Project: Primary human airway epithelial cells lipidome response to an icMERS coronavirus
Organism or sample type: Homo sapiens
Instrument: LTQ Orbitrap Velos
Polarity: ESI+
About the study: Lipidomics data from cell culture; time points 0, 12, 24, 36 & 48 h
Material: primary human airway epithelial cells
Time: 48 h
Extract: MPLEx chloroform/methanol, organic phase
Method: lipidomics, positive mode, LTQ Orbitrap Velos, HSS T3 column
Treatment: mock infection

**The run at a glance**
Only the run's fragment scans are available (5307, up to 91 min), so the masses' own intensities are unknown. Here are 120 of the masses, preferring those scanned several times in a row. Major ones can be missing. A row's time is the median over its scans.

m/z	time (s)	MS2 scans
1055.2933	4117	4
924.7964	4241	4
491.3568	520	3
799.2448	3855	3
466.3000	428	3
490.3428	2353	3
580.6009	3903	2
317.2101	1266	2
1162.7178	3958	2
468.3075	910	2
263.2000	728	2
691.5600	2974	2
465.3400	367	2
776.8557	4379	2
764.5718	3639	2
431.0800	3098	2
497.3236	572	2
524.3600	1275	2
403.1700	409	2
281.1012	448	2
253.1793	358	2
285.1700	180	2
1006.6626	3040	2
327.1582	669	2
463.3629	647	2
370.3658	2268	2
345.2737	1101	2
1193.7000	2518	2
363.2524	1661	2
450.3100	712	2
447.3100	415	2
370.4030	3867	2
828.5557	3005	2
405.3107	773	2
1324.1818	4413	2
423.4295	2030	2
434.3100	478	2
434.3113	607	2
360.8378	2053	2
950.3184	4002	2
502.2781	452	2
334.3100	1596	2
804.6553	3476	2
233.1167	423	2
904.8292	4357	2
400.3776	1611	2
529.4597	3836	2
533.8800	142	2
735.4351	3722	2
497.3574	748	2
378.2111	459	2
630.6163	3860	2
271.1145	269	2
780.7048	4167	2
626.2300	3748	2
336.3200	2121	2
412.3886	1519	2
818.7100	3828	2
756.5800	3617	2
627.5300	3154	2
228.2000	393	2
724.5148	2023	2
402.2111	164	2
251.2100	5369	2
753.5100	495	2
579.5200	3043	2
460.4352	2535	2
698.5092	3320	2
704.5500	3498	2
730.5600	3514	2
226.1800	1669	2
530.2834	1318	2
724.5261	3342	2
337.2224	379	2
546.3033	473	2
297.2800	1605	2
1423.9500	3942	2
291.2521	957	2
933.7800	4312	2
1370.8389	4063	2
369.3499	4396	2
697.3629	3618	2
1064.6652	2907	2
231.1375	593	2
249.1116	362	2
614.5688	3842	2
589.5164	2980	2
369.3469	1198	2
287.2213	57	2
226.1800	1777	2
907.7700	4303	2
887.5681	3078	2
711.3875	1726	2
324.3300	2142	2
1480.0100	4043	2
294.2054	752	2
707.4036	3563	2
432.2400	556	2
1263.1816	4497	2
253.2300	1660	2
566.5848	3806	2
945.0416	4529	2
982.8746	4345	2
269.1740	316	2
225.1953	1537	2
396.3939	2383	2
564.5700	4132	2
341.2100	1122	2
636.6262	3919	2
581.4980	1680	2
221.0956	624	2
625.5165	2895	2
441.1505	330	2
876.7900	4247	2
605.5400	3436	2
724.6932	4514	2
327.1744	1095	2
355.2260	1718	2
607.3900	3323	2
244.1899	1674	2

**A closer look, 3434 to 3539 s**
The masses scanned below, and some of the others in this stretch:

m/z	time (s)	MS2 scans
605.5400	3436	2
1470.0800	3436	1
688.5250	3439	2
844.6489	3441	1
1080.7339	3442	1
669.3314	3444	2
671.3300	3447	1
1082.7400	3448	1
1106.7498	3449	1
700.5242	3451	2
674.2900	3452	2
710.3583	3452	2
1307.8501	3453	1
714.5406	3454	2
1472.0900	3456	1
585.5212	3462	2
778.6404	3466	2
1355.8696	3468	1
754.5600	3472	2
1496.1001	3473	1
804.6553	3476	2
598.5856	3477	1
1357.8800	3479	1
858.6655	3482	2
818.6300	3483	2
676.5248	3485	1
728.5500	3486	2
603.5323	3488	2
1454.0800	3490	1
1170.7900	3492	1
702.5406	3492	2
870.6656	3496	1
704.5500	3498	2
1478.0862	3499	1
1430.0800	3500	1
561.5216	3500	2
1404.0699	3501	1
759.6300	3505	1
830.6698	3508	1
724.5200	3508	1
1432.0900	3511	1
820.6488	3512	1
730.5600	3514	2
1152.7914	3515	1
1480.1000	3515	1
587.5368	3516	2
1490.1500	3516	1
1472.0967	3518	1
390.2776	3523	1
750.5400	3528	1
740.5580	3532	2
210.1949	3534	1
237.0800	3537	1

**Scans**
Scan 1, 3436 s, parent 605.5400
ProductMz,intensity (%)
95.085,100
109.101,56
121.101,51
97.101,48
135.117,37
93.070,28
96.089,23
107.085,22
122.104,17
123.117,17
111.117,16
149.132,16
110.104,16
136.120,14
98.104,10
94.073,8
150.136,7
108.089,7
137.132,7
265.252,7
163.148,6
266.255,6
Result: Fragments with one fitting formula: 163.148 C12H19+, 149.132 C11H17+, 137.132 C10H17+, 135.117 C10H15+, 123.117 C9H15+, 121.101 C9H13+, 111.117 C8H15+, 109.101 C8H13+, 107.085 C8H11+, 97.101 C7H13+, 95.085 C7H11+, 93.070 C7H9+. Candidate ion formulas, none certain: C39H74O2P+, score 0.82. The first would be C39H73O2P as [M+H]+. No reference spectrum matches.

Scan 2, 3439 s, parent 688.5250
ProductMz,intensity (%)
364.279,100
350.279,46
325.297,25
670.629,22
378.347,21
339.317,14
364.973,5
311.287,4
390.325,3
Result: The ion is C38H75NO7P+. This scan alone may not settle the call.

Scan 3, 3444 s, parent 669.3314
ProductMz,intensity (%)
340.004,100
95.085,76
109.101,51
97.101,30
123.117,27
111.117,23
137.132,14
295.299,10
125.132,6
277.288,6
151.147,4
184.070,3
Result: Fragments with one fitting formula: 137.132 C10H17+, 125.132 C9H17+, 123.117 C9H15+, 111.117 C8H15+, 109.101 C8H13+, 97.101 C7H13+, 95.085 C7H11+. No confident formula. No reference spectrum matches.

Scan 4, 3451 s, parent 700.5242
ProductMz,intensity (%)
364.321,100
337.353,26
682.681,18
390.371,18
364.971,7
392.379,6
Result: The ion is C39H75NO7P+. (p = 0.97). Class: Glycerophospholipids. This scan alone may not settle the call.
Annotated peaks: 364.321: C23H42NO2+ | 390.371: C26H48NO+

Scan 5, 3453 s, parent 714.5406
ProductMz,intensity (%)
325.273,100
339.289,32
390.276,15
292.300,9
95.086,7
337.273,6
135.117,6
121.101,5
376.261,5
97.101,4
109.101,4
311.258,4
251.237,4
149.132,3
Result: Ion C40H77NO7P+, likely [M+H]+ of C40H76NO7P; structure open. (p = 0.99). Class: Glycerophospholipids.
Annotated peaks: 95.086: C7H11+ | 97.101: C7H13+ | 109.101: C8H13+ | 121.101: C9H13+ | 135.117: C10H15+ | 292.300: C20H38N+ | 325.273: C20H37O3+ | 337.273: C21H37O3+ | 339.289: C21H39O3+ | 376.261: C19H39NO4P+ | 390.276: C20H41NO4P+

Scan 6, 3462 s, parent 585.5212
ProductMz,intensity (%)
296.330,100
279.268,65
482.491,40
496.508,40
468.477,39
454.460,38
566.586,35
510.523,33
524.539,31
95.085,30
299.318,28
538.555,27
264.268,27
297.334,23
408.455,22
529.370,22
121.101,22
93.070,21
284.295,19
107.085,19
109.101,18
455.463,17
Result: Fragments with one fitting formula: 121.101 C9H13+, 109.101 C8H13+, 107.085 C8H11+, 95.085 C7H11+, 93.070 C7H9+. No confident formula. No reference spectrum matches.

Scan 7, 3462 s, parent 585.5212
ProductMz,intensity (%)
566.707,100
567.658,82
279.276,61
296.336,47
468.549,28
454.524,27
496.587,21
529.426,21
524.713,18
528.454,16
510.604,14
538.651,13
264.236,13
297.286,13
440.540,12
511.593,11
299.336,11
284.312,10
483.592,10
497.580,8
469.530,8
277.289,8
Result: Likely inorganic or metal-containing ion. (p = 0.65)

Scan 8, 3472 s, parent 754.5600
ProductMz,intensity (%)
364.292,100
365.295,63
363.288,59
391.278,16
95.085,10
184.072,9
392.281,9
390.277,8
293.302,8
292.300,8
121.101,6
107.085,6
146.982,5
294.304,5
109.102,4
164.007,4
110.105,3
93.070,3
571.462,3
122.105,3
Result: Fragments with one fitting formula: 121.101 C9H13+, 107.085 C8H11+, 95.085 C7H11+. No confident formula. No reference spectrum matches.

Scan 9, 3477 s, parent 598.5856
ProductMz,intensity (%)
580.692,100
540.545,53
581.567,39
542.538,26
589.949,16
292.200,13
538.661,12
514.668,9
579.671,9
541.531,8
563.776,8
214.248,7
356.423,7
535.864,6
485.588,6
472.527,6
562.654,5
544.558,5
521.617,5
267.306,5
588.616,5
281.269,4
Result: Likely inorganic or metal-containing ion. (p = 0.65)

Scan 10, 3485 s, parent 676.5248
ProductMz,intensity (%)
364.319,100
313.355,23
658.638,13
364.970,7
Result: Best ion formula, uncertain: C37H75NO7P+. This scan alone may not settle the call. (p = 0.81).
Annotated peaks: 364.319: C23H42NO2+

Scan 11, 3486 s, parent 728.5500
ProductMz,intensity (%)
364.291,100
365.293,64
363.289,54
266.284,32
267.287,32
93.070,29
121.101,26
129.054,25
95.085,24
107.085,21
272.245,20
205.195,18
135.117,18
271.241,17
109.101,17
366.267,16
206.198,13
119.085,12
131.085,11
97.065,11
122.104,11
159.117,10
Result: Fragments with one fitting formula: 159.117 C12H15+, 135.117 C10H15+, 131.085 C10H11+, 121.101 C9H13+, 119.085 C9H11+, 109.101 C8H13+, 107.085 C8H11+, 95.085 C7H11+, 93.070 C7H9+. No confident formula. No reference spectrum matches.

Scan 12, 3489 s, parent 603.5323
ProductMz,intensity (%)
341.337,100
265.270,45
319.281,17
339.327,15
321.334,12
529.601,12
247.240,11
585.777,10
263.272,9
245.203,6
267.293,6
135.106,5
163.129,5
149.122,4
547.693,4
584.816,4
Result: The ion is C39H71O4+. This scan alone may not settle the call. Much of the strong signal is not assigned to this ion.

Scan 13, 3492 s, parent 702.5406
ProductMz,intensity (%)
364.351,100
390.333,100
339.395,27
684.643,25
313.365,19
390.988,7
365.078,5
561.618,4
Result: The ion is C39H77NO7P+. This scan alone may not settle the call. Much of the strong signal is not assigned to this ion.

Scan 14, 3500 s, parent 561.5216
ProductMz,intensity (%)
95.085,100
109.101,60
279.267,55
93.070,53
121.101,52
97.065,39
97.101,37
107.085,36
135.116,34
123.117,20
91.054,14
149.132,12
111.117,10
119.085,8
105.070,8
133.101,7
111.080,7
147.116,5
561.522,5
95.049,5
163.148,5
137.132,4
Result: Best ion formula, uncertain: C37H69O3+. (p = 0.87).
Annotated peaks: 91.054: C7H7+ | 93.070: C7H9+ | 95.049: C6H7O+ | 95.085: C7H11+ | 97.065: C6H9O+ | 97.101: C7H13+ | 105.070: C8H9+ | 107.085: C8H11+ | 109.101: C8H13+ | 111.080: C7H11O+ | 111.117: C8H15+ | 119.085: C9H11+ | 121.101: C9H13+ | 123.117: C9H15+ | 133.101: C10H13+ | 135.116: C10H15+ | 137.132: C10H17+ | 147.116: C11H15+ | 149.132: C11H17+ | 163.148: C12H19+ | 279.267: C19H35O+ | 561.522: C37H69O3+ (precursor)

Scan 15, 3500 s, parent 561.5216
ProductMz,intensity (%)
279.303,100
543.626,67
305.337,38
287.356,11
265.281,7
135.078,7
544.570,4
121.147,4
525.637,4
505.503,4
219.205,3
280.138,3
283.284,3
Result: Best ion formula, uncertain: C37H69O3+. This scan alone may not settle the call.

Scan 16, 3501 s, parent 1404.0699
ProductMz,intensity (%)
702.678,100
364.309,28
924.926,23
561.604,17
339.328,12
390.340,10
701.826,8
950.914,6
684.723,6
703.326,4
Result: Best ion formula, uncertain: C78H153N2O14P2+. This ion alone may not settle the call. Much of the strong signal is not assigned to this ion.

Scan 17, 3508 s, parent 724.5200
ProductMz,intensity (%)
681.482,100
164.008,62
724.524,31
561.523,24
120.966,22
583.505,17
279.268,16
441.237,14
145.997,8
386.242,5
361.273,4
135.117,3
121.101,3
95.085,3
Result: Ion C39H76NNaO7P+, likely [M+Na]+ of C39H76NO7P; structure open. (p = 0.97). Class: Glycerophospholipids.
Annotated peaks: 145.997: C2H6NNaO3P+ | 164.008: C2H8NNaO4P+ | 279.268: C19H35O+ | 386.242: C18H38NNaO4P+ | 441.237: C21H39NaO6P+ | 583.505: C37H68NaO3+ | 681.482: C37H71NaO7P+ loss of C2H5N | 724.524: C39H76NNaO7P+ (precursor)

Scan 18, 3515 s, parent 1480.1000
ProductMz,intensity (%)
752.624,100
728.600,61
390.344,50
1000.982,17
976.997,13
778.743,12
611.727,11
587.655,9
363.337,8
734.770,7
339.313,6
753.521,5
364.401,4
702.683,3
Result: Best ion formula, uncertain: C84H157N2O14P2+. This ion alone may not settle the call. Much of the strong signal is not assigned to this ion.

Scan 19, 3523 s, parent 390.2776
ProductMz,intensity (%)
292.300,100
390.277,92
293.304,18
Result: Ion C20H41NO4P+, likely [M+H]+ of C20H40NO4P; structure open. (p = 0.71).
Annotated peaks: 292.300: C20H38N+ loss of H3PO4 | 390.277: C20H41NO4P+ (precursor)
Ranked candidates for C20H40NO4P [M+H]+: 0.16 CCCCCC=CCC=CCCCCCCCCNCCOP(=O)(O)O (in silico) | 0.84 none of these

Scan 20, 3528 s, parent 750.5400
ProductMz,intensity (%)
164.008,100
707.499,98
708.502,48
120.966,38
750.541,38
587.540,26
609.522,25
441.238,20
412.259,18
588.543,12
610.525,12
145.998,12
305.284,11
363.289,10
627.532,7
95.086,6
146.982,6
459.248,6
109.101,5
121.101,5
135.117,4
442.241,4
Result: Losses from the precursor: C2H8NO4P to 609.522. Fragments with one fitting formula: 95.086 C7H11+. No confident formula. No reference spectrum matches. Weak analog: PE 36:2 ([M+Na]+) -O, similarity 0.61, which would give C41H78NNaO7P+.

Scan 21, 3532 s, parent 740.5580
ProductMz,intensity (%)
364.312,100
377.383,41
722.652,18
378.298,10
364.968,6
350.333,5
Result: A weak lead: PC 34:2, C42H80NO8P, [M+H-H2O]+. (p = 0.53)

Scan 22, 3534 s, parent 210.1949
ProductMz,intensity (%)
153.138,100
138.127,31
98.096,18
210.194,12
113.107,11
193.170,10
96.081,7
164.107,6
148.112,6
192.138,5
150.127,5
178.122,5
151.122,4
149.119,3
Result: Ion C12H24N3+, likely [M+H]+ of C12H23N3; structure open. (p = 0.85).
Annotated peaks: 96.081: C6H10N+ | 98.096: C6H12N+ | 113.107: C6H13N2+ loss of C6H11N | 138.127: C9H16N+ loss of C3H8N2 | 150.127: C10H16N+ loss of C2H8N2 | 153.138: C9H17N2+ loss of C3H7N | 193.170: C12H21N2+ loss of NH3 | 210.194: C12H24N3+ (precursor)

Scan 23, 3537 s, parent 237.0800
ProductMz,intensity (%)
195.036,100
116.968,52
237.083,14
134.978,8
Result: Likely inorganic or metal-containing ion. (p = 0.93)

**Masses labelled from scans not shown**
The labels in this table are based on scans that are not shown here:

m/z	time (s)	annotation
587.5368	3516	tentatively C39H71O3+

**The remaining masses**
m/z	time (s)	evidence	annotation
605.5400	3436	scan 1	unlabelled
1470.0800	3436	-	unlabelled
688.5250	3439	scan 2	probably C38H75NO7P+
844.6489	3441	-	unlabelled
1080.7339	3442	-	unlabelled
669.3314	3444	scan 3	unlabelled
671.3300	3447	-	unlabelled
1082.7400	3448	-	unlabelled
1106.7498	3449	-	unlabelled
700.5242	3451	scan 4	probably C39H75NO7P+
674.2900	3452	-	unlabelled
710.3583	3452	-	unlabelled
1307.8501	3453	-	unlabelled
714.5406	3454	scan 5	probably C40H76NO7P [M+H]+
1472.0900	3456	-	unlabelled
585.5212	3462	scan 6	unlabelled
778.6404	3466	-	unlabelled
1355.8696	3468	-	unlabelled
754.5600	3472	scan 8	unlabelled
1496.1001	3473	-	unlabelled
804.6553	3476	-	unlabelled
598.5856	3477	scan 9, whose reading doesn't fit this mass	unlabelled
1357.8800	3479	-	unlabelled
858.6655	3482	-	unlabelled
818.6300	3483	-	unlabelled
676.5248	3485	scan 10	tentatively C37H75NO7P+
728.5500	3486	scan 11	unlabelled
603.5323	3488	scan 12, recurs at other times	probably C39H71O4+ (the spectrum may be mixed) (perhaps background, or a peak's tail)
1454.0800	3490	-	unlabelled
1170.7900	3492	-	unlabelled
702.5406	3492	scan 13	probably C39H77NO7P+ (the spectrum may be mixed)
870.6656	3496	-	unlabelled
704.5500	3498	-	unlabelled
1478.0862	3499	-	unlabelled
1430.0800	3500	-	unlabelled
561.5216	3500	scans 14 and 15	tentatively C37H69O3+
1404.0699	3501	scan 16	tentatively C78H153N2O14P2+ (the spectrum may be mixed)
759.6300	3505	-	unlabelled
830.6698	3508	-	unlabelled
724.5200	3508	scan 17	probably C39H76NO7P [M+Na]+
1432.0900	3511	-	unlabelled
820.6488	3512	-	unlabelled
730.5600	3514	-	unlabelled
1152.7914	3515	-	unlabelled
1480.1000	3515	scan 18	tentatively C84H157N2O14P2+ (the spectrum may be mixed)
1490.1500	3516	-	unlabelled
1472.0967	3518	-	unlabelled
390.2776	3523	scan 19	probably C20H40NO4P [M+H]+
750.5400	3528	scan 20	unlabelled
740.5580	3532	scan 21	tentatively PC 34:2, C42H80NO8P [M+H-H2O]+
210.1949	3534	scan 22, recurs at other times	probably C12H23N3 [M+H]+ (perhaps background, or a peak's tail)
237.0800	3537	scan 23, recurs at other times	probably an inorganic or metal-containing ion (perhaps background, or a peak's tail)